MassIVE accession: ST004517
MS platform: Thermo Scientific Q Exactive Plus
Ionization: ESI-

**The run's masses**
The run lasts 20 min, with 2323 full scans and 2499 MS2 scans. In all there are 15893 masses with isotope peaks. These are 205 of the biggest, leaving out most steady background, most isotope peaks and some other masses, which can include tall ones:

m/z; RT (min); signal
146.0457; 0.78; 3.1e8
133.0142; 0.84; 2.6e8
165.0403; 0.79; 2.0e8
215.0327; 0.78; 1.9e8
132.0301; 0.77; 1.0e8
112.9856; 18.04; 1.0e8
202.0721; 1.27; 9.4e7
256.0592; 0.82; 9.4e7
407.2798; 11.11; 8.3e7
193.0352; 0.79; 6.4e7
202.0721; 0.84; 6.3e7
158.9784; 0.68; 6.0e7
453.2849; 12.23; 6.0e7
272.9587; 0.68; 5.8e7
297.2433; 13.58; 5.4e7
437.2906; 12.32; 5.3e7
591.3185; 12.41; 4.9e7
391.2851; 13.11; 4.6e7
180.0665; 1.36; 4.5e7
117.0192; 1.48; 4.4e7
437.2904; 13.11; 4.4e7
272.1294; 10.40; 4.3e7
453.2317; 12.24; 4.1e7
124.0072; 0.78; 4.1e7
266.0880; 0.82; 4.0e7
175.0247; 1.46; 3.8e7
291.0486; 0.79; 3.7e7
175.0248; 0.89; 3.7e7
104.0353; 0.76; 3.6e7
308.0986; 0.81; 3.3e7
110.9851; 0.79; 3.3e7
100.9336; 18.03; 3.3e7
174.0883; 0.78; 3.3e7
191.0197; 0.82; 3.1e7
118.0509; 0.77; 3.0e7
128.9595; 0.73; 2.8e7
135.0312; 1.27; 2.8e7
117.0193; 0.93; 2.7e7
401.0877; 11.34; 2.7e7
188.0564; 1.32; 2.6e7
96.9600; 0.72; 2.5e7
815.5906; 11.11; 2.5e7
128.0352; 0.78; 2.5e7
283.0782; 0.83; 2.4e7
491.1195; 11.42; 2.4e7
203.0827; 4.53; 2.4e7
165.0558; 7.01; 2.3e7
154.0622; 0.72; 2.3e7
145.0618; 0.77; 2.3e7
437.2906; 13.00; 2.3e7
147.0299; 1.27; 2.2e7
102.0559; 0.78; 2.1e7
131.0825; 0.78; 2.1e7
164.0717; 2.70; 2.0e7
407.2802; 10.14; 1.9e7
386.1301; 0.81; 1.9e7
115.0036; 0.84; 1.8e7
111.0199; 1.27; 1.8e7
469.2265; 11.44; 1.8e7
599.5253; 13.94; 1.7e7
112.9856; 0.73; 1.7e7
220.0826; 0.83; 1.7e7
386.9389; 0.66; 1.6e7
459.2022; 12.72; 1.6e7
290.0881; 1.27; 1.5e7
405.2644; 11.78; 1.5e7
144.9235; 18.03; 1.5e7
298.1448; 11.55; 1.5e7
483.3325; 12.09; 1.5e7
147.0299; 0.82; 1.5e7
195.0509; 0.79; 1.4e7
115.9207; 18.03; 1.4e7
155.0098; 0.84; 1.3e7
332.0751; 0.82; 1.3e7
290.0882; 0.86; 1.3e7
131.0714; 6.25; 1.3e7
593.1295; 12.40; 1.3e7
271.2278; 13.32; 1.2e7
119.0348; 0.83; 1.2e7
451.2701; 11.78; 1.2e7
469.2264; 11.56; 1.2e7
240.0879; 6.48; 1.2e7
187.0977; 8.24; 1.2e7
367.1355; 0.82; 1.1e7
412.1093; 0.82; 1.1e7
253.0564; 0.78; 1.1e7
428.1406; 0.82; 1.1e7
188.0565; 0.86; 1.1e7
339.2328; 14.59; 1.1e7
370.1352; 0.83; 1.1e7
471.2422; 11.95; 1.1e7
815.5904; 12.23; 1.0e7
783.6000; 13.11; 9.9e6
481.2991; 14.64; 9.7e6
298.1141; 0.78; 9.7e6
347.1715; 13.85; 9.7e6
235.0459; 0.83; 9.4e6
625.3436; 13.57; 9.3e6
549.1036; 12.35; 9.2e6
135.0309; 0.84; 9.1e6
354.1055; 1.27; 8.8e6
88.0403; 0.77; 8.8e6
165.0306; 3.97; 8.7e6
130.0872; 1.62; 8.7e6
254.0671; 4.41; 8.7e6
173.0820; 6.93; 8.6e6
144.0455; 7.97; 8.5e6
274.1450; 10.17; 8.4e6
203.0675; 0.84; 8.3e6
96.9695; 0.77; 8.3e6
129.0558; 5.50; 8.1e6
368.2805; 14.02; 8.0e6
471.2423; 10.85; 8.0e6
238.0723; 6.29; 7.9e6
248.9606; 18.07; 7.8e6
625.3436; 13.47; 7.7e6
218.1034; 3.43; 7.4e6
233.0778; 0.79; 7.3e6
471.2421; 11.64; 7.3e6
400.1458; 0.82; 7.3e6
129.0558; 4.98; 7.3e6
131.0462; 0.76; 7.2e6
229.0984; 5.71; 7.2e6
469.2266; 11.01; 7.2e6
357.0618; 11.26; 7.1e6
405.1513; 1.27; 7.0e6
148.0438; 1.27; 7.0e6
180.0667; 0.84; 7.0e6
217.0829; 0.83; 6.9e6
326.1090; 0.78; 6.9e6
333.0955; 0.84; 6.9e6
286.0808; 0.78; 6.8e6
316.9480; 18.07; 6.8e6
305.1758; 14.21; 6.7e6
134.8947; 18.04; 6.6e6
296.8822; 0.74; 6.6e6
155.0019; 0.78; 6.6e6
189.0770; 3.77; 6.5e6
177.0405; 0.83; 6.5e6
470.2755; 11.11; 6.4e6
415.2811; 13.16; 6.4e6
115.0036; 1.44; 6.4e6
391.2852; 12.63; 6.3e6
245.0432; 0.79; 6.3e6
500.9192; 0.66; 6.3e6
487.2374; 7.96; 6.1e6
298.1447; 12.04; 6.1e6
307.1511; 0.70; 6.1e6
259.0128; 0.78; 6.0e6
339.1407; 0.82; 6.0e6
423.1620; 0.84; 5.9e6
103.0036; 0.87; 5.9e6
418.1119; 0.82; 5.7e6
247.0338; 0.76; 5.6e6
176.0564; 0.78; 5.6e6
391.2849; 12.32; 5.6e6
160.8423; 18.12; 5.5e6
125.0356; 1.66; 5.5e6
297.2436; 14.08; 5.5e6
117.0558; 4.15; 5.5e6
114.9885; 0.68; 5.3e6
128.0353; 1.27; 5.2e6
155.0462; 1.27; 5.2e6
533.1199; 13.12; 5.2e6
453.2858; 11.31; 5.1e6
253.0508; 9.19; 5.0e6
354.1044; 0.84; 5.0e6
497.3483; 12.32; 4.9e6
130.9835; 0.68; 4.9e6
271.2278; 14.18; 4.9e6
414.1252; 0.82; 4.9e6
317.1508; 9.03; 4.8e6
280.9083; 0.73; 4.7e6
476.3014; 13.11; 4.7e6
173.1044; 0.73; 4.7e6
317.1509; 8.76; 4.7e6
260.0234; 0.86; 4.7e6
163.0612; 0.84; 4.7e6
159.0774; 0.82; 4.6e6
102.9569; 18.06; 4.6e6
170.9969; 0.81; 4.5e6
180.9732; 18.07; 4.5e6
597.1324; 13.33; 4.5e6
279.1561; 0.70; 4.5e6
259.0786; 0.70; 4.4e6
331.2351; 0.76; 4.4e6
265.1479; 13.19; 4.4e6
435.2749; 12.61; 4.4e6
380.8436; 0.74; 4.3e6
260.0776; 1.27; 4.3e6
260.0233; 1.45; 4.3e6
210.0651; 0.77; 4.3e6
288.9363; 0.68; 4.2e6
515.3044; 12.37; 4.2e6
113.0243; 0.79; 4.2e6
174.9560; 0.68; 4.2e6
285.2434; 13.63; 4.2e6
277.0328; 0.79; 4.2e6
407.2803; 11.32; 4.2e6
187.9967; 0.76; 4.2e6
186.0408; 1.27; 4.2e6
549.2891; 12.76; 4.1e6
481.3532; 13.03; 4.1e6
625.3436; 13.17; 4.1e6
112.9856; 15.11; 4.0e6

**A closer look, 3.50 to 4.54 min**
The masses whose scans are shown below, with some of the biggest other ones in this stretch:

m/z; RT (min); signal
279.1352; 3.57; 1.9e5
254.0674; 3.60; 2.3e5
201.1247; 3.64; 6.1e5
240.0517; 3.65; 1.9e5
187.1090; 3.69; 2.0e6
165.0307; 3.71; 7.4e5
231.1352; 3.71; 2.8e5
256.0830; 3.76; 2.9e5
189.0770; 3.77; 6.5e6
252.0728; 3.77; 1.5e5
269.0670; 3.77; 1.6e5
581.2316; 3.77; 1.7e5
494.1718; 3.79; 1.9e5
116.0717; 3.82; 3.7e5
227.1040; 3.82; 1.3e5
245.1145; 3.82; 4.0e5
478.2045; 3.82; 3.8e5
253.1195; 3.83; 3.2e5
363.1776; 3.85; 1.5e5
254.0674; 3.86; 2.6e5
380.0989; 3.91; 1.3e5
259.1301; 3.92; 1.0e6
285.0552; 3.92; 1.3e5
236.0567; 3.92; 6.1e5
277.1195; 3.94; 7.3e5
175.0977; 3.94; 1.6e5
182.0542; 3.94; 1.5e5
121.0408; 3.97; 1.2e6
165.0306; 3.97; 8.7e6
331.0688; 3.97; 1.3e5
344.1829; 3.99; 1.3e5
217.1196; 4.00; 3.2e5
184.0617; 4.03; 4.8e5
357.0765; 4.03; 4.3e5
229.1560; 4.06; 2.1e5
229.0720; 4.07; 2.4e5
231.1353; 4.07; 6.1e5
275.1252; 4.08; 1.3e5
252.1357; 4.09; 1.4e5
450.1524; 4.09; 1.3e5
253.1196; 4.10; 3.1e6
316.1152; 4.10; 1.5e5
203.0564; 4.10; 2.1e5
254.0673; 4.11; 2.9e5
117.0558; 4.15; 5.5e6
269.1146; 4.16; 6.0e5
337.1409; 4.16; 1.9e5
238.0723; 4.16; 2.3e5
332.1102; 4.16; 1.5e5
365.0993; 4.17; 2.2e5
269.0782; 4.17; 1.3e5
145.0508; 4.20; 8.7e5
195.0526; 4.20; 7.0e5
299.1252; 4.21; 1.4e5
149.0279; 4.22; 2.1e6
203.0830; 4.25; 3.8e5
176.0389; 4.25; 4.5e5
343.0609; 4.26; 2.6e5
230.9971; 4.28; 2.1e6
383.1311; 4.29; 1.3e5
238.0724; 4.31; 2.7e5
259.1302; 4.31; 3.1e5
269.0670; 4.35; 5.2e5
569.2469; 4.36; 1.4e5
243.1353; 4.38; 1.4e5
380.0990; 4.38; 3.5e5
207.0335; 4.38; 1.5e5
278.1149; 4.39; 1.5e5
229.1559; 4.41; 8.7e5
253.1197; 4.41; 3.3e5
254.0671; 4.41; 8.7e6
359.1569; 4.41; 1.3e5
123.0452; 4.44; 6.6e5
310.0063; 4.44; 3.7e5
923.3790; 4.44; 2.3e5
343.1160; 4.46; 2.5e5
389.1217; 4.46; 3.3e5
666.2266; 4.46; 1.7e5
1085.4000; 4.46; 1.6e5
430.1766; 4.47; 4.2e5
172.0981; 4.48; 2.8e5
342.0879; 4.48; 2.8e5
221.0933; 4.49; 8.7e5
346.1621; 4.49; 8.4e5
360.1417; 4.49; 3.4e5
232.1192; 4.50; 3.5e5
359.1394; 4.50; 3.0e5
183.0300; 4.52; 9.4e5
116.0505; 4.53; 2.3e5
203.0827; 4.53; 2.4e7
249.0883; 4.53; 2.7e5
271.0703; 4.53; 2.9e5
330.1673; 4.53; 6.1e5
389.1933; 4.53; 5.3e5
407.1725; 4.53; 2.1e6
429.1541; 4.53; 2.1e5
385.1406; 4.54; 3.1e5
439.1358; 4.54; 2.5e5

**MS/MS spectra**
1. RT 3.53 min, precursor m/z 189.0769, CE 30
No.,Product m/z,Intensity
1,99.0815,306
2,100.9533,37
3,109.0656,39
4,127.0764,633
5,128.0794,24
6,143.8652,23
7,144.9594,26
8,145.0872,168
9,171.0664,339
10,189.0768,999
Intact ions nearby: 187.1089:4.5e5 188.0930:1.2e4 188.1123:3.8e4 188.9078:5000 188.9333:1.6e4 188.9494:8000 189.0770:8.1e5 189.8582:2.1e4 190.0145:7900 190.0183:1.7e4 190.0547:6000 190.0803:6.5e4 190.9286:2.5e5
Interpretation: Ion C8H13O5-, likely [M-H]- of C8H14O5; structure open.
Peak formulas, by exact mass: 189.0768 precursor; 171.0664 C8H11O4- (loss of H2O); 145.0872 C7H13O3- (loss of CO2); 127.0764 C7H11O2- (loss of CH2O3); 109.0656 C7H9O- (loss of CH4O4); 99.0815 C6H11O- (loss of C2H2O4)
Ranked candidates for C8H14O5 [M-H]-: 2-hydroxyoctanedioic acid, O=C(O)CCCCCC(O)C(=O)O, p=12%; something else, p=88%

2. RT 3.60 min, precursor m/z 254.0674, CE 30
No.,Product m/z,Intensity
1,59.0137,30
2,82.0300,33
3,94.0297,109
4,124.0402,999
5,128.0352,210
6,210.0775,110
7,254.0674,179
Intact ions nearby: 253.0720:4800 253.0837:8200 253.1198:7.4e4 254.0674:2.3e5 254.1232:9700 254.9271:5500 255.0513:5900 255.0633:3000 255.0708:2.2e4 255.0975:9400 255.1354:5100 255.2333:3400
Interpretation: Ion C11H12NO6-, likely [M-H]- of C11H13NO6; structure open.
Peak formulas, by exact mass: 254.0674 precursor; 210.0775 C10H12NO4- (loss of CO2); 128.0352 C5H6NO3- (loss of C6H6O3); 124.0402 C6H6NO2- (loss of C5H6O4); 94.0297 C5H4NO- (loss of C6H8O5)
Ranked candidates for C11H13NO6 [M-H]-: O=Cc1ccc(CO)n1C(CCC(=O)O)C(=O)O (in silico), p=19%; 2-(3-hydroxy-2-methyl-4-oxo-1-pyridinyl)pentanedioic acid, Cc1c(O)c(=O)ccn1C(CCC(=O)O)C(=O)O, p=3%; something else, p=78%

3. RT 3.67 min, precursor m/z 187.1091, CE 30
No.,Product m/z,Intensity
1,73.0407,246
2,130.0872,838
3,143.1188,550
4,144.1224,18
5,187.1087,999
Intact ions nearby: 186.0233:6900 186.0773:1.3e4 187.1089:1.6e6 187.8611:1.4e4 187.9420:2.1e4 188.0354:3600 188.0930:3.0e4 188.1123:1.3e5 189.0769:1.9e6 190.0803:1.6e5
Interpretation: Ion formula C8H15N2O3-; adduct and structure open. Likely class: Carboxylic acids and derivatives.
Peak formulas, by exact mass: 187.1087 precursor; 143.1188 C7H15N2O- (loss of CO2); 130.0872 C6H12NO2- (loss of C2H3NO); 73.0407 C2H5N2O- (loss of C6H10O2)

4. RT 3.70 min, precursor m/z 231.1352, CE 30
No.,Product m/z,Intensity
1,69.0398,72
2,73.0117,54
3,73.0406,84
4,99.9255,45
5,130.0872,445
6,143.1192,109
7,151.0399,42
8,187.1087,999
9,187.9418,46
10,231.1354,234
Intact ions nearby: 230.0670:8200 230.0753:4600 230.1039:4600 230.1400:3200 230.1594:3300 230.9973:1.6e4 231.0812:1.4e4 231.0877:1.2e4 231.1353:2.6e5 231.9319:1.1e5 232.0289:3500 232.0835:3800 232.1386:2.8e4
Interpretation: Ion C10H19N2O4-, likely [M-H]- of C10H20N2O4; structure open. Likely class: Carboxylic acids and derivatives.
Peak formulas, by exact mass: 231.1354 precursor; 187.1087 C8H15N2O3- (loss of C2H4O); 143.1192 C7H15N2O- (loss of C3H4O3); 130.0872 C6H12NO2- (loss of C4H7NO2); 73.0406 C2H5N2O- (loss of C8H14O3)

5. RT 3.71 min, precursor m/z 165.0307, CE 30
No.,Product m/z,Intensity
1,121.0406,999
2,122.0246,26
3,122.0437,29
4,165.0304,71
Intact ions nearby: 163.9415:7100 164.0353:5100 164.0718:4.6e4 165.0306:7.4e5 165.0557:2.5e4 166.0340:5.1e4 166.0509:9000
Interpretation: Ion C7H5N2O3-, likely [M-H]- of C7H6N2O3; structure open.
Peak formulas, by exact mass: 165.0304 precursor; 121.0406 C6H5N2O- (loss of CO2)

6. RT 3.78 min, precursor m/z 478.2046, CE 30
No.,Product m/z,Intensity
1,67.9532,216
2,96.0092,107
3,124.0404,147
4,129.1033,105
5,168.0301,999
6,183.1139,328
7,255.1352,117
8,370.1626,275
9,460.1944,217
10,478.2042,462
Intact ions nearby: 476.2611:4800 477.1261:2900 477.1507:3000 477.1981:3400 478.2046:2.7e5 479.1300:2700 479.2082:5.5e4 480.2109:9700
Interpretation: Ion C19H32N3O11-, likely [M-H]- of C19H33N3O11; structure open. Likely class: Carboxylic acids and derivatives.
Peak formulas, by exact mass: 478.2042 precursor; 460.1944 C19H30N3O10- (loss of H2O); 370.1626 C16H24N3O7- (loss of C3H8O4); 255.1352 C12H19N2O4-; 183.1139 C9H15N2O2-; 168.0301 C7H6NO4-; 129.1033 C6H13N2O-; 124.0404 C6H6NO2-; 96.0092 C4H2NO2-

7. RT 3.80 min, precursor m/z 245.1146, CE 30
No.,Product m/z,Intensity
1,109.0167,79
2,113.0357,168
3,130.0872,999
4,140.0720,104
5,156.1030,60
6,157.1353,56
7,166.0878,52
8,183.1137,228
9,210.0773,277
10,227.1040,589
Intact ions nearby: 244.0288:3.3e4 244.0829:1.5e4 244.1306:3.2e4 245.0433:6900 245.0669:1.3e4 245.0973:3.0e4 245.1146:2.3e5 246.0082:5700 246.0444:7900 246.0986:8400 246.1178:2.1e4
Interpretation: Ion C10H17N2O5-, likely [M-H]- of C10H18N2O5; structure open. Likely class: Carboxylic acids and derivatives.
Peak formulas, by exact mass: 227.1040 C10H15N2O4- (loss of H2O); 210.0773 C10H12NO4- (loss of H2O + NH3); 183.1137 C9H15N2O2- (loss of CH2O3); 166.0878 C9H12NO2- (loss of CH5NO3); 157.1353 C8H17N2O- (loss of C2O4); 156.1030 C8H14NO2- (loss of C2H3NO3); 140.0720 C7H10NO2- (loss of C3H7NO3); 130.0872 C6H12NO2- (loss of C4H5NO3); 113.0357 C4H5N2O2- (loss of C6H12O3)
Ranked candidates for C10H18N2O5 [M-H]-: aspartylleucine, CC(C)CC(NC(=O)C(N)CC(=O)O)C(=O)O, p=16%; Asp-Ile, CCC(C)C(NC(=O)C(N)CC(=O)O)C(=O)O, p=14%; something else, p=70%

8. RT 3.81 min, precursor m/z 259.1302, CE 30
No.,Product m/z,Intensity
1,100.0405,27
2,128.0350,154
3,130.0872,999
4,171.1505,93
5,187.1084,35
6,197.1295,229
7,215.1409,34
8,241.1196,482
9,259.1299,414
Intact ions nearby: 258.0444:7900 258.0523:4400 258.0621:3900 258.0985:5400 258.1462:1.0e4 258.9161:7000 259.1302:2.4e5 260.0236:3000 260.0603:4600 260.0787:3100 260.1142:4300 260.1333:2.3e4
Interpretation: Ion C11H19N2O5-, likely [M-H]- of C11H20N2O5; structure open. Likely class: Carboxylic acids and derivatives.
Peak formulas, by exact mass: 259.1299 precursor; 241.1196 C11H17N2O4- (loss of H2O); 197.1295 C10H17N2O2- (loss of CH2O3); 171.1505 C9H19N2O- (loss of C2O4); 130.0872 C6H12NO2- (loss of C5H7NO3); 128.0350 C5H6NO3- (loss of C6H13NO2)
Ranked candidates for C11H20N2O5 [M-H]-: Glu-Leu, CC(C)CC(NC(=O)C(N)CCC(=O)O)C(=O)O, p=18%; glutamylisoleucine, CCC(C)C(NC(=O)C(N)CCC(=O)O)C(=O)O, p=11%; something else, p=71%

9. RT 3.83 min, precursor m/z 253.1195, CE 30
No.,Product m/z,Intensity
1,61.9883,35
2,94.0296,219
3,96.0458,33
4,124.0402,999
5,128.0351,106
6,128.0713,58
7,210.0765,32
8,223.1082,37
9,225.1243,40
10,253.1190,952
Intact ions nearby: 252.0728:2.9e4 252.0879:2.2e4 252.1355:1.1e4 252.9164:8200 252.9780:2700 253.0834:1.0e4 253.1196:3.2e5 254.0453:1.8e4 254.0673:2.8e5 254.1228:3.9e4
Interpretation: Ion C12H17N2O4-, likely [M-H]- of C12H18N2O4; structure open.
Peak formulas, by exact mass: 253.1190 precursor; 128.0713 C6H10NO2- (loss of C6H7NO2); 128.0351 C5H6NO3- (loss of C7H11NO); 124.0402 C6H6NO2- (loss of C6H11NO2); 94.0296 C5H4NO- (loss of C7H13NO3)
Ranked candidates for C12H18N2O4 [M-H]-: pyrraline, NC(CCCCn1c(C=O)ccc1CO)C(=O)O, p=23%; Pyridosine, Cc1cc(=O)c(O)cn1CCCCC(N)C(=O)O, p=6%; NC(CCCC[n+]1cc([O-])cc(CO)c1)C(=O)O, p=3%; CCCCC(Nn1c(C=O)ccc1CO)C(=O)O, p=3%; something else, p=65%

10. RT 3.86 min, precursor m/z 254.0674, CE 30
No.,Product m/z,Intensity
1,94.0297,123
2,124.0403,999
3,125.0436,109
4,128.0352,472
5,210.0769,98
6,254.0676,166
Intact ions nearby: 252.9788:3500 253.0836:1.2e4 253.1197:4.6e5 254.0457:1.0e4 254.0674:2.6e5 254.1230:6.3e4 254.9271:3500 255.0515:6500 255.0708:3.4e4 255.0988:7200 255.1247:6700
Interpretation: Ion C11H12NO6-, likely [M-H]- of C11H13NO6; structure open.
Peak formulas, by exact mass: 254.0676 precursor; 210.0769 C10H12NO4- (loss of CO2); 128.0352 C5H6NO3- (loss of C6H6O3); 124.0403 C6H6NO2- (loss of C5H6O4); 94.0297 C5H4NO- (loss of C6H8O5)
Ranked candidates for C11H13NO6 [M-H]-: O=Cc1ccc(CO)n1C(CCC(=O)O)C(=O)O (in silico), p=19%; 2-(3-hydroxy-2-methyl-4-oxo-1-pyridinyl)pentanedioic acid, Cc1c(O)c(=O)ccn1C(CCC(=O)O)C(=O)O, p=3%; something else, p=78%

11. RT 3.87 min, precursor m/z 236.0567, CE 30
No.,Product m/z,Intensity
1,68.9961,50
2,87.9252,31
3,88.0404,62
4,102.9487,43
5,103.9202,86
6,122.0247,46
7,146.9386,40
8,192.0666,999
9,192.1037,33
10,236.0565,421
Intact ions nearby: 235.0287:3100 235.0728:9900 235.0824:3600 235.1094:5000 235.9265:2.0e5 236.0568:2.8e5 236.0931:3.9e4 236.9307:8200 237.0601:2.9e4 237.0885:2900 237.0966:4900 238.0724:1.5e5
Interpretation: Ion C11H10NO5-, likely [M-H]- of C11H11NO5; structure open.
Peak formulas, by exact mass: 236.0565 precursor; 192.0666 C10H10NO3- (loss of CO2); 122.0247 C6H4NO2- (loss of C5H6O3); 88.0404 C3H6NO2- (loss of C8H4O3)
Ranked candidates for C11H11NO5 [M-H]-: O=C(CN1C(=O)CCC1C(=O)O)c1ccco1, p=33%; 5-[(2,6-dioxopiperidin-1-yl)methyl]furan-2-carboxylic acid, O=C(O)c1ccc(CN2C(=O)CCCC2=O)o1, p=3%; something else, p=64%

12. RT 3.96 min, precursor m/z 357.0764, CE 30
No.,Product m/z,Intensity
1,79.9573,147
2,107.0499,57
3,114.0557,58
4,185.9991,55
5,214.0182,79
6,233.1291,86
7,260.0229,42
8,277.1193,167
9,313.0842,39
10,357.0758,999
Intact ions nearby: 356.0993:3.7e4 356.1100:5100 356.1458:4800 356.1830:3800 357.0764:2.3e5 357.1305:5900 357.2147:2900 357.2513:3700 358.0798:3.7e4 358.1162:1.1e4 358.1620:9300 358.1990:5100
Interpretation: Ion C14H17N2O7S-, likely [M-H]- of C14H18N2O7S; structure open. Likely class: Carboxylic acids and derivatives.
Peak formulas, by exact mass: 357.0758 precursor; 277.1193 C14H17N2O4- (loss of SO3); 260.0229 C9H10NO6S- (loss of C5H7NO); 233.1291 C13H17N2O2- (loss of CO5S); 214.0182 C8H8NO4S- (loss of C6H9NO3); 185.9991 C7H6O4S-•; 114.0557 C5H8NO2-; 107.0499 C7H7O-
Ranked candidates for C14H18N2O7S [M-H]-: NC(Cc1ccc(OS(=O)(=O)O)cc1)C(=O)N1CCCC1C(=O)O (in silico), p=19%; something else, p=81%

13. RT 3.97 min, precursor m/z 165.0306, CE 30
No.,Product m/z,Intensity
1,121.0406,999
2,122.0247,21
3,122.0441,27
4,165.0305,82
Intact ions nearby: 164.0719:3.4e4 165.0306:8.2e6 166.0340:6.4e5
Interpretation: Ion C7H5N2O3-, likely [M-H]- of C7H6N2O3; structure open.
Peak formulas, by exact mass: 165.0305 precursor; 121.0406 C6H5N2O- (loss of CO2)

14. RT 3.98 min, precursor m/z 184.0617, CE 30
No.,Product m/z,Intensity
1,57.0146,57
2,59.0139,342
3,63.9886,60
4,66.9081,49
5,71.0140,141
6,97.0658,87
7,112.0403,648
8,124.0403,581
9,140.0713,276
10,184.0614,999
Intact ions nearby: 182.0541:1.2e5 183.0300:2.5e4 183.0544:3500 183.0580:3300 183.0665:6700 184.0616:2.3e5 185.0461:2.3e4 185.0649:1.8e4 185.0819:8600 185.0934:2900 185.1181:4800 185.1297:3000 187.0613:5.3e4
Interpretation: Ion formula C8H10NO4-; adduct and structure open.
Peak formulas, by exact mass: 184.0614 precursor; 140.0713 C7H10NO2- (loss of CO2); 124.0403 C6H6NO2- (loss of C2H4O2); 112.0403 C5H6NO2- (loss of C3H4O2); 97.0658 C6H9O- (loss of C2HNO3); 71.0140 C3H3O2- (loss of C5H7NO2); 59.0139 C2H3O2- (loss of C6H7NO2)

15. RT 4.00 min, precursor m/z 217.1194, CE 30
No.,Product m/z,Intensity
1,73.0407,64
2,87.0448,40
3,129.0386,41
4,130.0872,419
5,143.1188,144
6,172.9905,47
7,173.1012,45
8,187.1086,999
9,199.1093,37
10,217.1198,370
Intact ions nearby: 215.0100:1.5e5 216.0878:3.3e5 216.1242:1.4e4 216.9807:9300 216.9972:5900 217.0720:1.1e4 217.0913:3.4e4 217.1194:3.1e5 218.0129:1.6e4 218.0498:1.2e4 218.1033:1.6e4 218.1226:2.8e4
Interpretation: [M-H]- of C9H18N2O4; probably Serylleucine, CC(C)CC(NC(=O)C(N)CO)C(=O)O or a near isomer. Likely class: Carboxylic acids and derivatives.
Peak formulas, by exact mass: 217.1198 precursor; 187.1086 C8H15N2O3- (loss of CH2O); 143.1188 C7H15N2O- (loss of C2H2O3); 130.0872 C6H12NO2- (loss of C3H5NO2); 73.0407 C2H5N2O- (loss of C7H12O3)
Ranked candidates for C9H18N2O4 [M-H]-: Serylleucine, CC(C)CC(NC(=O)C(N)CO)C(=O)O, p=19%; Ser-Ile, CCC(C)C(NC(=O)C(N)CO)C(=O)O, p=12%; something else, p=69%

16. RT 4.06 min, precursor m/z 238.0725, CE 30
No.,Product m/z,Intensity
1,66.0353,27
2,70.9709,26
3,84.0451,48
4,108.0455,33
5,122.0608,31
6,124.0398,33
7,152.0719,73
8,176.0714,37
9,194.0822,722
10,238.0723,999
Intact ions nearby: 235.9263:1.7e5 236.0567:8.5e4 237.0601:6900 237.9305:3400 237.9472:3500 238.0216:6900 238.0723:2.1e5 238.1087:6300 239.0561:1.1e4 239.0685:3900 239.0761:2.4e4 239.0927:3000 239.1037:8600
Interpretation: Ion formula C11H12NO5-; adduct and structure open.
Peak formulas, by exact mass: 238.0723 precursor; 194.0822 C10H12NO3- (loss of CO2); 176.0714 C10H10NO2- (loss of CH2O3); 152.0719 C8H10NO2- (loss of C3H2O3); 124.0398 C6H6NO2- (loss of C5H6O3); 122.0608 C7H8NO- (loss of C4H4O4); 108.0455 C6H6NO- (loss of C5H6O4); 84.0451 C4H6NO- (loss of C7H6O4)

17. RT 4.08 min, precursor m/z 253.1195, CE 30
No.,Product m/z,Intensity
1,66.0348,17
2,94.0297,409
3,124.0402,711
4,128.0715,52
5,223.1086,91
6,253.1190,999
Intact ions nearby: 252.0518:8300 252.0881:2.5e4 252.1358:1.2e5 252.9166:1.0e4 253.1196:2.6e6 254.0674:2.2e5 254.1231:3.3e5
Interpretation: Ion C12H17N2O4-, likely [M-H]- of C12H18N2O4; structure open.
Peak formulas, by exact mass: 253.1190 precursor; 223.1086 C11H15N2O3- (loss of CH2O); 128.0715 C6H10NO2- (loss of C6H7NO2); 124.0402 C6H6NO2- (loss of C6H11NO2); 94.0297 C5H4NO- (loss of C7H13NO3)
Ranked candidates for C12H18N2O4 [M-H]-: pyrraline, NC(CCCCn1c(C=O)ccc1CO)C(=O)O, p=23%; Pyridosine, Cc1cc(=O)c(O)cn1CCCCC(N)C(=O)O, p=6%; NC(CCCC[n+]1cc([O-])cc(CO)c1)C(=O)O, p=3%; CCCCC(Nn1c(C=O)ccc1CO)C(=O)O, p=3%; something else, p=65%

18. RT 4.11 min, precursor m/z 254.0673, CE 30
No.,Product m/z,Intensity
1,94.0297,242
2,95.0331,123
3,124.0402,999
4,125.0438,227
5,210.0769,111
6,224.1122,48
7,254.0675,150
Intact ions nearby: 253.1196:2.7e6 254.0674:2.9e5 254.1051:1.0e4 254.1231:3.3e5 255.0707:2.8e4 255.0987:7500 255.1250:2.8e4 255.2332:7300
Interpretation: Ion C11H12NO6-, likely [M-H]- of C11H13NO6; structure open.
Peak formulas, by exact mass: 254.0675 precursor; 210.0769 C10H12NO4- (loss of CO2); 124.0402 C6H6NO2- (loss of C5H6O4); 94.0297 C5H4NO- (loss of C6H8O5)
Ranked candidates for C11H13NO6 [M-H]-: O=Cc1ccc(CO)n1C(CCC(=O)O)C(=O)O (in silico), p=19%; 2-(3-hydroxy-2-methyl-4-oxo-1-pyridinyl)pentanedioic acid, Cc1c(O)c(=O)ccn1C(CCC(=O)O)C(=O)O, p=3%; something else, p=78%

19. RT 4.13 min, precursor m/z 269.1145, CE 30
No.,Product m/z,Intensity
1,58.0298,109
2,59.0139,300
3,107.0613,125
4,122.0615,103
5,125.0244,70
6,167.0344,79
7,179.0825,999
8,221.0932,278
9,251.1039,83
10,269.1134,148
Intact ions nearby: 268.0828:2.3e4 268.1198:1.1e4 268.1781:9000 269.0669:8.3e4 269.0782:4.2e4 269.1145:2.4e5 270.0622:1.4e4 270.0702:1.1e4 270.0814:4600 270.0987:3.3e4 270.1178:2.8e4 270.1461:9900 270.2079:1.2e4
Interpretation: Ion C12H17N2O5-, likely [M-H]- of C12H18N2O5; structure open.
Peak formulas, by exact mass: 269.1134 precursor; 251.1039 C12H15N2O4- (loss of H2O); 221.0932 C11H13N2O3- (loss of CH4O2); 179.0825 C9H11N2O2- (loss of C3H6O3); 167.0344 C8H7O4- (loss of C4H10N2O); 125.0244 C6H5O3- (loss of C6H12N2O2); 122.0615 C7H8NO- (loss of C5H9NO4); 107.0613 C6H7N2- (loss of C6H10O5); 59.0139 C2H3O2-; 58.0298 C2H4NO-
Ranked candidates for C12H18N2O5 [M-H]-: OCC(O)C=Cc1cnc(CC(O)C(O)CO)cn1, p=15%; Nc1ccc(NCC(=O)C(O)C(O)C(O)CO)cc1 (in silico), p=12%; 2-(4-aminoanilino)-6-(hydroxymethyl)oxane-3,4,5-triol, Nc1ccc(NC2OC(CO)C(O)C(O)C2O)cc1, p=6%; 3,4,5,6-tetrahydroxy-1-(2-phenylhydrazinyl)hexan-2-one, O=C(CNNc1ccccc1)C(O)C(O)C(O)CO, p=3%; something else, p=64%

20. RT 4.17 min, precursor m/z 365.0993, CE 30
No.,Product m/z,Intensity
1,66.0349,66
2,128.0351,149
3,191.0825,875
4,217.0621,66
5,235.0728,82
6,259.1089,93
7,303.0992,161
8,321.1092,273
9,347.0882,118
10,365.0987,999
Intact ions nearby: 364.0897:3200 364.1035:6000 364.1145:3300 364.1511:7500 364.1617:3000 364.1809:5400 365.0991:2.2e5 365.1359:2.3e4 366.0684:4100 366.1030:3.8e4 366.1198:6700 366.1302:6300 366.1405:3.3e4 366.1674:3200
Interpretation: Ion C16H17N2O8-, likely [M-H]- of C16H18N2O8; structure open.
Peak formulas, by exact mass: 365.0987 precursor; 347.0882 C16H15N2O7- (loss of H2O); 321.1092 C15H17N2O6- (loss of CO2); 303.0992 C15H15N2O5- (loss of CH2O3); 259.1089 C14H15N2O3- (loss of C2H2O5); 235.0728 C11H11N2O4- (loss of C5H6O4); 217.0621 C11H9N2O3- (loss of C5H8O5); 191.0825 C10H11N2O2- (loss of C6H6O6); 128.0351 C5H6NO3-; 66.0349 C4H4N-

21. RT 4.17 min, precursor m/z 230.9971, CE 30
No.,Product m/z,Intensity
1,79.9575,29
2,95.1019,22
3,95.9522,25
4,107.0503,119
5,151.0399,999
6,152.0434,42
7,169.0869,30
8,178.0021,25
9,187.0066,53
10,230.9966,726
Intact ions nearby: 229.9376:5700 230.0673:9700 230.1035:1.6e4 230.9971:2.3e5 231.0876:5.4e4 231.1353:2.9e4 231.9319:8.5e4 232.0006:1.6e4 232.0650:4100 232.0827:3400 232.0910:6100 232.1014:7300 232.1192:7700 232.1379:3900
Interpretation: Ion C8H7O6S-, likely [M-H]- of C8H8O6S; structure open.
Peak formulas, by exact mass: 230.9966 precursor; 187.0066 C7H7O4S- (loss of CO2); 151.0399 C8H7O3- (loss of SO3); 107.0503 C7H7O- (loss of CO5S)
Ranked candidates for C8H8O6S [M-H]-: 2-[4-(sulfooxy)phenyl]acetic acid, O=C(O)Cc1ccc(OS(=O)(=O)O)cc1, p=30%; 3-Hydroxyphenylaceitic acid sulfate, O=C(O)Cc1cccc(OS(=O)(=O)O)c1, p=4%; something else, p=66%

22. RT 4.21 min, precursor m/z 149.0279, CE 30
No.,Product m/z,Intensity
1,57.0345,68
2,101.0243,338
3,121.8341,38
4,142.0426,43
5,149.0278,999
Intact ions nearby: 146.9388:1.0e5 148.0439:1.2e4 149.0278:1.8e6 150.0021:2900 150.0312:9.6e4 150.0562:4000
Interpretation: Ion C5H9O3S-, likely [M-H]- of C5H10O3S; structure open.
Peak formulas, by exact mass: 149.0278 precursor; 101.0243 C4H5O3- (loss of CH4S); 57.0345 C3H5O- (loss of C2H4O2S)
Ranked candidates for C5H10O3S [M-H]-: 2-hydroxy-4-(methylthio)butanoate, CSCCC(O)C(=O)O, p=48%; 4-hydroxy-3-methylsulfanylbutanoic acid, CSC(CO)CC(=O)O, p=3%; something else, p=49%

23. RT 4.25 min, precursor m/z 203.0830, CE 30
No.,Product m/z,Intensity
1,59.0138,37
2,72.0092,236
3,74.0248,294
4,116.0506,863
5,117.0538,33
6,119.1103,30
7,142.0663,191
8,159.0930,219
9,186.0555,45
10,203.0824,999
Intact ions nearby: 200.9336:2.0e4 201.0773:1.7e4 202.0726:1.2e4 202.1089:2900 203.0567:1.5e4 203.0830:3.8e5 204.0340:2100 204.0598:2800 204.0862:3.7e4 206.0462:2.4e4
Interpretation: C11H12N2O2, seen as [M-H]-. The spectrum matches Tryptophan, NC(Cc1c[nH]c2ccccc12)C(=O)O (MSI level 2). Compound class: Organoheterocyclic compounds / Indoles and derivatives.
Peak formulas, by exact mass: 203.0824 precursor; 186.0555 C11H8NO2- (loss of NH3); 159.0930 C10H11N2- (loss of CO2); 142.0663 C10H8N- (loss of CH3NO2); 116.0506 C8H6N- (loss of C3H5NO2); 74.0248 C2H4NO2- glycinate; 72.0092 C2H2NO2- (loss of C9H9N)

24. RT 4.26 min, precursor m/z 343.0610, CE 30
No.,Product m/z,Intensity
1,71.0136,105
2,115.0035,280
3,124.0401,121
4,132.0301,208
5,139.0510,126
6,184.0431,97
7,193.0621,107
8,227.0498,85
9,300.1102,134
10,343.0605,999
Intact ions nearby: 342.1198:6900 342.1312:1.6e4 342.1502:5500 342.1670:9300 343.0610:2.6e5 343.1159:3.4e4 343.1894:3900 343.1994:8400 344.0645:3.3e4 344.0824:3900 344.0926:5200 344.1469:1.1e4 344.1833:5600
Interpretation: Tentative composition C13H15N2O7S-.
Peak formulas, by exact mass: 343.0605 precursor; 227.0498 C9H11N2O3S- (loss of C4H4O4); 193.0621 C9H9N2O3- (loss of C4H6O4S); 184.0431 C8H10NO2S- (loss of C5H5NO5); 139.0510 C6H7N2O2-; 132.0301 C4H6NO4-; 124.0401 C6H6NO2-; 115.0035 C4H3O4-; 71.0136 C3H3O2-

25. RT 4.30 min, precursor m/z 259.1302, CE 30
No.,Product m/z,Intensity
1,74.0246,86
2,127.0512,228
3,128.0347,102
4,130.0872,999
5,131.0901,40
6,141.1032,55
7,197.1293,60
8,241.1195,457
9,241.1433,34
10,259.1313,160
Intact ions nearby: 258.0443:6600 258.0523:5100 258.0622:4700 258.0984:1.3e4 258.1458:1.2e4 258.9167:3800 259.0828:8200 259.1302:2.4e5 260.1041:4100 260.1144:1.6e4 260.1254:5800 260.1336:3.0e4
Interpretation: Ion C11H19N2O5-, likely [M-H]- of C11H20N2O5; structure open. Likely class: Carboxylic acids and derivatives.
Peak formulas, by exact mass: 259.1313 precursor; 241.1195 C11H17N2O4- (loss of H2O); 197.1293 C10H17N2O2- (loss of CH2O3); 141.1032 C7H13N2O- (loss of C4H6O4); 130.0872 C6H12NO2- (loss of C5H7NO3); 128.0347 C5H6NO3- (loss of C6H13NO2); 127.0512 C5H7N2O2- (loss of C6H12O3); 74.0246 C2H4NO2- (loss of C9H15NO3)
Ranked candidates for C11H20N2O5 [M-H]-: Glu-Leu, CC(C)CC(NC(=O)C(N)CCC(=O)O)C(=O)O, p=17%; glutamylisoleucine, CCC(C)C(NC(=O)C(N)CCC(=O)O)C(=O)O, p=11%; something else, p=72%

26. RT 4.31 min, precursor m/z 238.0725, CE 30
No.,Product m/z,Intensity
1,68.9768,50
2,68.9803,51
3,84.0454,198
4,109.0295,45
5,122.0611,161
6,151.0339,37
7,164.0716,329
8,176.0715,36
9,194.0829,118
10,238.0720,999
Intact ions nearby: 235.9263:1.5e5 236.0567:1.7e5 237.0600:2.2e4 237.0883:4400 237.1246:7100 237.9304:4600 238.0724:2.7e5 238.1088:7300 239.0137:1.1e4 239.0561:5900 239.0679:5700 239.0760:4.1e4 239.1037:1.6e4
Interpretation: Tentative composition C11H12NO5-.
Peak formulas, by exact mass: 238.0720 precursor; 194.0829 C10H12NO3- (loss of CO2); 176.0715 C10H10NO2- (loss of CH2O3); 164.0716 C9H10NO2- (loss of C2H2O3); 122.0611 C7H8NO- (loss of C4H4O4); 109.0295 C6H5O2- (loss of C5H7NO3); 84.0454 C4H6NO- (loss of C7H6O4)

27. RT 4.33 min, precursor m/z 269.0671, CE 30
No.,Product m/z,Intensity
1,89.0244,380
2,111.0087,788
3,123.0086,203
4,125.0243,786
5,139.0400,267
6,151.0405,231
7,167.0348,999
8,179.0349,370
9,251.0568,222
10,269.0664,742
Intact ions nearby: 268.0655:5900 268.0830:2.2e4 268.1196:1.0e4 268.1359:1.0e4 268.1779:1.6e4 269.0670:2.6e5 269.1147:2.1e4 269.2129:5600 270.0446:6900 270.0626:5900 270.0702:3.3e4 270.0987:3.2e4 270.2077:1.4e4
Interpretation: Ion C12H13O7-, likely [M-H]- of C12H14O7; structure open.
Peak formulas, by exact mass: 269.0664 precursor; 251.0568 C12H11O6- (loss of H2O); 179.0349 C9H7O4- (loss of C3H6O3); 167.0348 C8H7O4- (loss of C4H6O3); 151.0405 C8H7O3- (loss of C4H6O4); 139.0400 C7H7O3- (loss of C5H6O4); 125.0243 C6H5O3- (loss of C6H8O4); 111.0087 C5H3O3- (loss of C7H10O4); 89.0244 C3H5O3- (loss of C9H8O4)

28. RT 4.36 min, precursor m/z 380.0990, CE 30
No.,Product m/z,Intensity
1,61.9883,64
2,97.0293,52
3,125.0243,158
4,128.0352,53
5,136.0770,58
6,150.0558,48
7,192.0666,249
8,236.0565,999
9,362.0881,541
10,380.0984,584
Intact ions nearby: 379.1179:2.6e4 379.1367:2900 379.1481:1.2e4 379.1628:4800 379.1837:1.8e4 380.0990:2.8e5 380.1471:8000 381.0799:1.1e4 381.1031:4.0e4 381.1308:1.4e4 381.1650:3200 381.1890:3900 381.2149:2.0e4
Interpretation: Tentative composition C17H18NO9-.
Peak formulas, by exact mass: 380.0984 precursor; 362.0881 C17H16NO8- (loss of H2O); 236.0565 C11H10NO5- (loss of C6H8O4); 192.0666 C10H10NO3- (loss of C7H8O6); 150.0558 C8H8NO2-; 136.0770 C8H10NO-; 128.0352 C5H6NO3-; 125.0243 C6H5O3-; 97.0293 C5H5O2-

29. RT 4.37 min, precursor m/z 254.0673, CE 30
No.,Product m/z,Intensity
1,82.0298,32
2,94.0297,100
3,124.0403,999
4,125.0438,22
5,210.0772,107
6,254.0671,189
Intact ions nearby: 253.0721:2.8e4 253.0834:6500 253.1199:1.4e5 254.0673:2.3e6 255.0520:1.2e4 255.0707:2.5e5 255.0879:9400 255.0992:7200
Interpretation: Ion C11H12NO6-, likely [M-H]- of C11H13NO6; structure open.
Peak formulas, by exact mass: 254.0671 precursor; 210.0772 C10H12NO4- (loss of CO2); 124.0403 C6H6NO2- (loss of C5H6O4); 94.0297 C5H4NO- (loss of C6H8O5)
Ranked candidates for C11H13NO6 [M-H]-: O=Cc1ccc(CO)n1C(CCC(=O)O)C(=O)O (in silico), p=19%; 2-(3-hydroxy-2-methyl-4-oxo-1-pyridinyl)pentanedioic acid, Cc1c(O)c(=O)ccn1C(CCC(=O)O)C(=O)O, p=3%; something else, p=78%

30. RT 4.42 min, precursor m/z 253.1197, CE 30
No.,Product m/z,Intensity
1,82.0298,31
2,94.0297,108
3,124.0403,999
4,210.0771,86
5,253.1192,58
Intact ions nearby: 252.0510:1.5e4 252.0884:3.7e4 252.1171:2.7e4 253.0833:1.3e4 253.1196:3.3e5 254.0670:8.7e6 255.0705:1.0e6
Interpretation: Ion C12H17N2O4-, likely [M-H]- of C12H18N2O4; structure open.
Peak formulas, by exact mass: 253.1192 precursor; 210.0771 C10H12NO4- (loss of C2H5N); 124.0403 C6H6NO2- (loss of C6H11NO2); 94.0297 C5H4NO- (loss of C7H13NO3)
Ranked candidates for C12H18N2O4 [M-H]-: pyrraline, NC(CCCCn1c(C=O)ccc1CO)C(=O)O, p=8%; O=Cc1ccc(CO)n1CCCC(=O)NCCO (in silico), p=3%; something else, p=89%

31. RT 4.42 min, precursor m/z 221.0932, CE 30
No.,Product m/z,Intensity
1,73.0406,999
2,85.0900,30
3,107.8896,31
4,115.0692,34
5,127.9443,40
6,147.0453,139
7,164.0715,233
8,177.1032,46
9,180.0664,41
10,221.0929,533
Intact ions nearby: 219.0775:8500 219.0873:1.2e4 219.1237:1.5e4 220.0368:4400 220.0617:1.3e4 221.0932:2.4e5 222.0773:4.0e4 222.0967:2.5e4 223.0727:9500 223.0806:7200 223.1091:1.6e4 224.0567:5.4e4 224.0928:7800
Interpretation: Ion formula C11H13N2O3-; adduct and structure open. Likely class: Carboxylic acids and derivatives.
Peak formulas, by exact mass: 221.0929 precursor; 180.0664 C9H10NO3- (loss of C2H3N); 177.1032 C10H13N2O- (loss of CO2); 164.0715 C9H10NO2- (loss of C2H3NO); 147.0453 C9H7O2- (loss of C2H6N2O); 73.0406 C2H5N2O- (loss of C9H8O2)

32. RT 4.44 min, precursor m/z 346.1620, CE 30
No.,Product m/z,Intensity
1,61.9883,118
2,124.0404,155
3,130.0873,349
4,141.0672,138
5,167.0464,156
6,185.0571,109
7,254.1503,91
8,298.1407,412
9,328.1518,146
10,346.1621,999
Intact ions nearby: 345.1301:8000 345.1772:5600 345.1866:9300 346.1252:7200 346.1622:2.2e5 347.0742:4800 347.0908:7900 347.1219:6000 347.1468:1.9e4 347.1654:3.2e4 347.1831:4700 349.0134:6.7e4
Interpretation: Ion formula C14H24N3O7-; adduct and structure open. Likely class: Polypeptides.
Peak formulas, by exact mass: 346.1621 precursor; 328.1518 C14H22N3O6- (loss of H2O); 298.1407 C13H20N3O5- (loss of CH4O2); 254.1503 C12H20N3O3- (loss of C2H4O4); 185.0571 C7H9N2O4- (loss of C7H15NO3); 167.0464 C7H7N2O3- (loss of C7H17NO4); 141.0672 C6H9N2O2-; 130.0873 C6H12NO2-; 124.0404 C6H6NO2-

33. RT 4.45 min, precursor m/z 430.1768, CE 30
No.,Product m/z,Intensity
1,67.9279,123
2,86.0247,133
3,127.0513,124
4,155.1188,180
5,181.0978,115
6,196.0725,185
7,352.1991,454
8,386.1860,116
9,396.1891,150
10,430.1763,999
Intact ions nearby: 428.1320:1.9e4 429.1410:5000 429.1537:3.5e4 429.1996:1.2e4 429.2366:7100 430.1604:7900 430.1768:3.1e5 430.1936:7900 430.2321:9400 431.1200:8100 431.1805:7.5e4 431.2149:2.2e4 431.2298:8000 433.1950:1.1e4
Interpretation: Precursor loses H2S to 396.1891, CO2 to 386.1860. Formula: undetermined. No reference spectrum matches.

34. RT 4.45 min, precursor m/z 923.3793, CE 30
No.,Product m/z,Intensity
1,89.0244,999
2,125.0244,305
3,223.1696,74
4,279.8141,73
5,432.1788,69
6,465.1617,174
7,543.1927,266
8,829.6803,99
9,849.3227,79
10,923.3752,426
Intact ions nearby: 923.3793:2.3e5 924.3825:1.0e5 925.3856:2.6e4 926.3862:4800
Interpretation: Formula: undetermined. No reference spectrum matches.

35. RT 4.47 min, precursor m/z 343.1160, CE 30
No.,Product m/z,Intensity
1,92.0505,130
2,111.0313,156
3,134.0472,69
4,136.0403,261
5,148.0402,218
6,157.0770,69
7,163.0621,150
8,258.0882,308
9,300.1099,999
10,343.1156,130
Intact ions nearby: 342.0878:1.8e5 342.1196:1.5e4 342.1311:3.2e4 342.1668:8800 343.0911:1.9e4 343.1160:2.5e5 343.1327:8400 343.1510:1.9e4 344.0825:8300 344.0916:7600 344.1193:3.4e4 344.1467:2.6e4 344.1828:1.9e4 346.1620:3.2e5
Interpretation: [M-H]- of C15H16N6O4; best candidate, uncertain: Nc1nc2c(c(=O)[nH]1)N(C=O)C(CNc1ccc(C(=O)O)cc1)CN2.
Peak formulas, by exact mass: 343.1156 precursor; 300.1099 C14H14N5O3- (loss of HNCO); 258.0882 C13H12N3O3- (loss of C2H3N3O); 163.0621 C7H7N4O- (loss of C8H8N2O3); 157.0770 C10H9N2- (loss of C5H6N4O4); 148.0402 C8H6NO2- (loss of C7H9N5O2); 136.0403 C7H6NO2-; 134.0472 C5H4N5-; 92.0505 C6H6N-
Ranked candidates for C15H16N6O4 [M-H]-: Nc1nc2c(c(=O)[nH]1)N(C=O)C(CNc1ccc(C(=O)O)cc1)CN2, p=53%; Nc1nc2c(c(=O)[nH]1)NC(CN(C=O)c1ccc(C(=O)O)cc1)CN2, p=4%; something else, p=43%

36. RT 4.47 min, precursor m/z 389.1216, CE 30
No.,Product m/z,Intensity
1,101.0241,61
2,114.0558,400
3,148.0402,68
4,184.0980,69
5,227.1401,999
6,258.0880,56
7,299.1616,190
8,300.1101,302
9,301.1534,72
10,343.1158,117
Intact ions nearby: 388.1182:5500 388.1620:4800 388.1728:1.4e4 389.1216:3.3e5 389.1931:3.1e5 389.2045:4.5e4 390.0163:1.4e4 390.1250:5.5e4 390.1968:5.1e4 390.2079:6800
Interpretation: Ion formula C16H17N6O6-; adduct and structure open. This ion alone may not settle the call. The spectrum may be mixed.

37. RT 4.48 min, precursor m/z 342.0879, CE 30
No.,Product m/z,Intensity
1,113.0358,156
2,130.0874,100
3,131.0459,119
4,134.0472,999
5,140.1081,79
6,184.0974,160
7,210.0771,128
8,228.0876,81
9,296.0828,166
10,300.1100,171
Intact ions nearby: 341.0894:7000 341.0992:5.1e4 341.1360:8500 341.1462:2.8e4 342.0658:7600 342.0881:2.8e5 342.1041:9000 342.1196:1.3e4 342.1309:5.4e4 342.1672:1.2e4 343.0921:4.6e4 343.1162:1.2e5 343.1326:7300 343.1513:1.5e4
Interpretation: Ion formula C12H16N5O5S-; adduct and structure open. Likely class: 5'-deoxyribonucleosides.
Peak formulas, by exact mass: 296.0828 C11H14N5O3S- (loss of CH2O2); 228.0876 C10H14NO5- (loss of C2H2N4S); 210.0771 C10H12NO4- (loss of C2H4N4OS); 184.0974 C9H14NO3- (loss of C3H2N4O2S); 140.1081 C8H14NO-; 134.0472 C5H4N5-; 131.0459 C4H7N2O3-; 130.0874 C6H12NO2-; 113.0358 C4H5N2O2-

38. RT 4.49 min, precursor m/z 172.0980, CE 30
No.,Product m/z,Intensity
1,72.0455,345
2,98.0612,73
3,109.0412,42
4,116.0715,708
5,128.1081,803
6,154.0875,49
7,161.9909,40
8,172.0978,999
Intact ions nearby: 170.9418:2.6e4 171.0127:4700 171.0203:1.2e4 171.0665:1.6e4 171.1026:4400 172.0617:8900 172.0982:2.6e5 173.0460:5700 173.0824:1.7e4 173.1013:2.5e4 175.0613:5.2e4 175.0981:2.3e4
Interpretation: Ion C8H14NO3-, likely [M-H]- of C8H15NO3; structure open.
Peak formulas, by exact mass: 172.0978 precursor; 154.0875 C8H12NO2- (loss of H2O); 128.1081 C7H14NO- (loss of CO2); 116.0715 C5H10NO2- (loss of C3H4O); 98.0612 C5H8NO- (loss of C3H6O2); 72.0455 C3H6NO- (loss of C5H8O2)
Ranked candidates for C8H15NO3 [M-H]-: 5-(propanoylamino)pentanoic acid, CCC(=O)NCCCCC(=O)O (in silico), p=15%; something else, p=85%

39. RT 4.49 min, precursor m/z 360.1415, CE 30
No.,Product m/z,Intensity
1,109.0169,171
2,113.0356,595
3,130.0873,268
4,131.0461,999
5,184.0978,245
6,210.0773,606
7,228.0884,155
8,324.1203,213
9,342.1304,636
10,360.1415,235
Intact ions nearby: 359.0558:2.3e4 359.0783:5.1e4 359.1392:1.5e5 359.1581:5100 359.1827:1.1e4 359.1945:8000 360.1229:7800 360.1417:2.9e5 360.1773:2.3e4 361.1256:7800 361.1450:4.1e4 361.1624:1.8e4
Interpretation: Ion C14H22N3O8-, likely [M-H]- of C14H23N3O8; structure open. Likely class: Polypeptides.
Peak formulas, by exact mass: 360.1415 precursor; 342.1304 C14H20N3O7- (loss of H2O); 324.1203 C14H18N3O6- (loss of 2 H2O); 228.0884 C10H14NO5- (loss of C4H8N2O3); 210.0773 C10H12NO4- (loss of C4H10N2O4); 184.0978 C9H14NO3- (loss of C5H8N2O5); 131.0461 C4H7N2O3-; 130.0873 C6H12NO2-; 113.0356 C4H5N2O2-; 109.0169 C5H3NO2-•
Ranked candidates for C14H23N3O8 [M-H]-: Asp-Asp-Leu, CC(C)CC(NC(=O)C(CC(=O)O)NC(=O)C(N)CC(=O)O)C(=O)O, p=13%; Asp-Asp-Ile, CCC(C)C(NC(=O)C(CC(=O)O)NC(=O)C(N)CC(=O)O)C(=O)O, p=13%; something else, p=74%

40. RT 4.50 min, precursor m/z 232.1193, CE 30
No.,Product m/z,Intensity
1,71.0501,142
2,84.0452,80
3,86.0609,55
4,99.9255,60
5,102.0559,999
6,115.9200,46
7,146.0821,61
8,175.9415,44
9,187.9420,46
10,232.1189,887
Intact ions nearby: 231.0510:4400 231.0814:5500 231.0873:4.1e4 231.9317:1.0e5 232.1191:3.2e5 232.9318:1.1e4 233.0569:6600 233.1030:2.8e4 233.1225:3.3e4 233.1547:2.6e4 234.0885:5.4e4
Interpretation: Ion C10H18NO5-, likely [M-H]- of C10H19NO5; structure open. Likely class: Carboxylic acids and derivatives.
Peak formulas, by exact mass: 232.1189 precursor; 146.0821 C6H12NO3- (loss of C4H6O2); 102.0559 C4H8NO2- (loss of C6H10O3); 86.0609 C4H8NO- (loss of C6H10O4); 84.0452 C4H6NO- (loss of C6H12O4); 71.0501 C4H7O- (loss of C6H11NO4)
Ranked candidates for C10H19NO5 [M-H]-: Hopantenic acid, CC(C)(CO)C(O)C(=O)NCCCC(=O)O, p=17%; something else, p=83%

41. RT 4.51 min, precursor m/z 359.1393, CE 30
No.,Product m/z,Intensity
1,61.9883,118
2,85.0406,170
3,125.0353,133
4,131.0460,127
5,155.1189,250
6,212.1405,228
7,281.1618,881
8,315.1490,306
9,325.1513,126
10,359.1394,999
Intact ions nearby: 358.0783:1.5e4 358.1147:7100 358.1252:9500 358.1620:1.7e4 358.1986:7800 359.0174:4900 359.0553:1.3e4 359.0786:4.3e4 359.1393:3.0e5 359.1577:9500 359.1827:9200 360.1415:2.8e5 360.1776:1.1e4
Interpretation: Precursor loses H2S to 325.1513, CO2 to 315.1490. Formula: undetermined. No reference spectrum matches.

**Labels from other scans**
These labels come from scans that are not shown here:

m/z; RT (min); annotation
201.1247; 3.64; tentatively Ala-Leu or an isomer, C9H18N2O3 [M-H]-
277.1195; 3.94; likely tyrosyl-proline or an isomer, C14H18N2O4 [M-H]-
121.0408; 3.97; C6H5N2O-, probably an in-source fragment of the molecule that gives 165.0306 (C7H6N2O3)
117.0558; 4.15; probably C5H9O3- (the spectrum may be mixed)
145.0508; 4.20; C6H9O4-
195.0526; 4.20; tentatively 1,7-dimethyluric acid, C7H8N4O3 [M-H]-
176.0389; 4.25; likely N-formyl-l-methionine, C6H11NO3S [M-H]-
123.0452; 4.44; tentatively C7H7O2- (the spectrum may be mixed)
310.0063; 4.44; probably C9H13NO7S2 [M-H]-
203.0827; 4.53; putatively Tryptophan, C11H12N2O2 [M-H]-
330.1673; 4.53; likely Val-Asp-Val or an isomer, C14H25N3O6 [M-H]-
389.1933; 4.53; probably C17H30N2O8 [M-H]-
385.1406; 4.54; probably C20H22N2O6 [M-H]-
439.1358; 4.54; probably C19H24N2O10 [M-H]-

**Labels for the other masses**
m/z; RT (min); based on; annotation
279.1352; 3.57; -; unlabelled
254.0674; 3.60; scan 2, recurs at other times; probably C11H13NO6 [M-H]- (perhaps background, or a peak's tail)
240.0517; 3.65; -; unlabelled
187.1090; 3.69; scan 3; C8H15N2O3-
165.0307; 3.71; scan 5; probably C7H6N2O3 [M-H]-
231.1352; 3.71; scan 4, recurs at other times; probably C10H20N2O4 [M-H]- (perhaps background, or a peak's tail)
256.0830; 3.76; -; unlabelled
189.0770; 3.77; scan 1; probably C8H14O5 [M-H]-
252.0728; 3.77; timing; probably [M+NO3]- of the molecule that gives 189.0770 (C8H14O5)
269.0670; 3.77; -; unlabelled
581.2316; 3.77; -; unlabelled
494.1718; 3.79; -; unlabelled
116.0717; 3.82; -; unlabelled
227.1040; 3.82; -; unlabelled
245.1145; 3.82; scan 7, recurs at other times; probably C10H18N2O5 [M-H]- (perhaps background, or a peak's tail)
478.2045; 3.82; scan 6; probably C19H33N3O11 [M-H]-
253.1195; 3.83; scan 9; probably C12H18N2O4 [M-H]-
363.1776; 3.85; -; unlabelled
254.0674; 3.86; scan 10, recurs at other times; probably C11H13NO6 [M-H]- (perhaps background, or a peak's tail)
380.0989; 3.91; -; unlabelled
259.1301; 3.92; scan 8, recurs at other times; probably C11H20N2O5 [M-H]- (perhaps background, or a peak's tail)
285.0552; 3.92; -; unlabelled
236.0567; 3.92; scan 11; probably C11H11NO5 [M-H]-
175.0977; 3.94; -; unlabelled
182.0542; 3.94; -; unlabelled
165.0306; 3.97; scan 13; probably C7H6N2O3 [M-H]-
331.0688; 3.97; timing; probably [2M-H]- of the molecule that gives 165.0306 (C7H6N2O3)
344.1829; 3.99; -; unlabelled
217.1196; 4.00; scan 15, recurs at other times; likely Serylleucine or an isomer, C9H18N2O4 [M-H]- (perhaps background, or a peak's tail)
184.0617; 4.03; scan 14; C8H10NO4-
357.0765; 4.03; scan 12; probably C14H18N2O7S [M-H]-
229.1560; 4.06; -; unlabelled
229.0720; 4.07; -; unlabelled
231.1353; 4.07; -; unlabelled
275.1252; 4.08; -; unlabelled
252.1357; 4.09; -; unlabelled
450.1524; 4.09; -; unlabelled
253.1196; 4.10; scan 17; probably C12H18N2O4 [M-H]-
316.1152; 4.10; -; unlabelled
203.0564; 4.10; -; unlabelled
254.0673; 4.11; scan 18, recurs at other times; probably C11H13NO6 [M-H]- (perhaps background, or a peak's tail)
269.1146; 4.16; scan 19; probably C12H18N2O5 [M-H]-
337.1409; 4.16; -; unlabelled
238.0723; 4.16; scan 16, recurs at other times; C11H12NO5- (perhaps background, or a peak's tail)
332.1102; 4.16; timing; probably [M+NO3]- of the molecule that gives 269.1146 (C12H18N2O5)
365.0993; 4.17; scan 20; probably C16H18N2O8 [M-H]-
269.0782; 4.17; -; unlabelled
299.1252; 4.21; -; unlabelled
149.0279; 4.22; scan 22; probably C5H10O3S [M-H]-
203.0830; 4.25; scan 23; putatively Tryptophan, C11H12N2O2 [M-H]-
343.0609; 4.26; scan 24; tentatively C13H15N2O7S-
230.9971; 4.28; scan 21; probably C8H8O6S [M-H]-
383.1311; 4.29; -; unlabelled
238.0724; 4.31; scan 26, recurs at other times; tentatively C11H12NO5- (perhaps background, or a peak's tail)
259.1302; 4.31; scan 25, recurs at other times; probably C11H20N2O5 [M-H]- (perhaps background, or a peak's tail)
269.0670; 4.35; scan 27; probably C12H14O7 [M-H]-
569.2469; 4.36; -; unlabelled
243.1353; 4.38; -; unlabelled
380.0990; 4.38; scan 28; tentatively C17H18NO9-
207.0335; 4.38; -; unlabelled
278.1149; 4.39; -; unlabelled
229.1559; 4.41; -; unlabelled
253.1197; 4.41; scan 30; probably C12H18N2O4 [M-H]-
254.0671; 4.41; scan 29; probably C11H13NO6 [M-H]-
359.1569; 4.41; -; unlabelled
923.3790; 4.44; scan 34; unlabelled
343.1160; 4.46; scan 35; tentatively Nc1nc2c(c(=O)[nH]1)N(C=O)C(CNc1ccc(C(=O)O)cc1)CN2, C15H16N6O4 [M-H]-
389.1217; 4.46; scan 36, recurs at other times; probably C16H17N6O6- (the spectrum may be mixed) (perhaps background, or a peak's tail)
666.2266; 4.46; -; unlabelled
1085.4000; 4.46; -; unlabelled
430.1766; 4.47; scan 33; unlabelled
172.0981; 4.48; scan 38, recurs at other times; probably C8H15NO3 [M-H]- (perhaps background, or a peak's tail)
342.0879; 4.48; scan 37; C12H16N5O5S-
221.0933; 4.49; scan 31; C11H13N2O3-
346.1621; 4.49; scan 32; C14H24N3O7-
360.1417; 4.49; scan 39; probably C14H23N3O8 [M-H]-
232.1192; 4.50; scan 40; probably C10H19NO5 [M-H]-
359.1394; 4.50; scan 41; unlabelled
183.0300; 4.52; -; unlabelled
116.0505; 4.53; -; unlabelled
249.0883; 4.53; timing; probably [M+HCOO]- of the molecule that gives 203.0827 (putatively Tryptophan)
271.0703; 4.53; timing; probably [M-H+HCOONa]- of the molecule that gives 203.0827 (putatively Tryptophan)
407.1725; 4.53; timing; probably [2M-H]- of the molecule that gives 203.0827 (putatively Tryptophan)
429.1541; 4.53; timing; probably [2M+Na-2H]- of the molecule that gives 203.0827 (putatively Tryptophan)

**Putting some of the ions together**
- At 3.77 min, 2 masses probably come from one molecule, C8H14O5: 189.0770 [M-H]- and 252.0728 [M+NO3]-.
- At 3.97 min, 3 masses probably come from one molecule, C7H6N2O3: 165.0306 [M-H]-, 331.0688 [2M-H]- and 121.0408 fragment.
- At 4.16 min, 2 masses probably come from one molecule, C12H18N2O5: 269.1146 [M-H]- and 332.1102 [M+NO3]-.
- At 4.53 min, 5 masses probably come from one molecule, putatively Tryptophan (C11H12N2O2): 203.0827 [M-H]-, 249.0883 [M+HCOO]-, 271.0703 [M-H+HCOONa]-, 407.1725 [2M-H]- and 429.1541 [2M+Na-2H]-.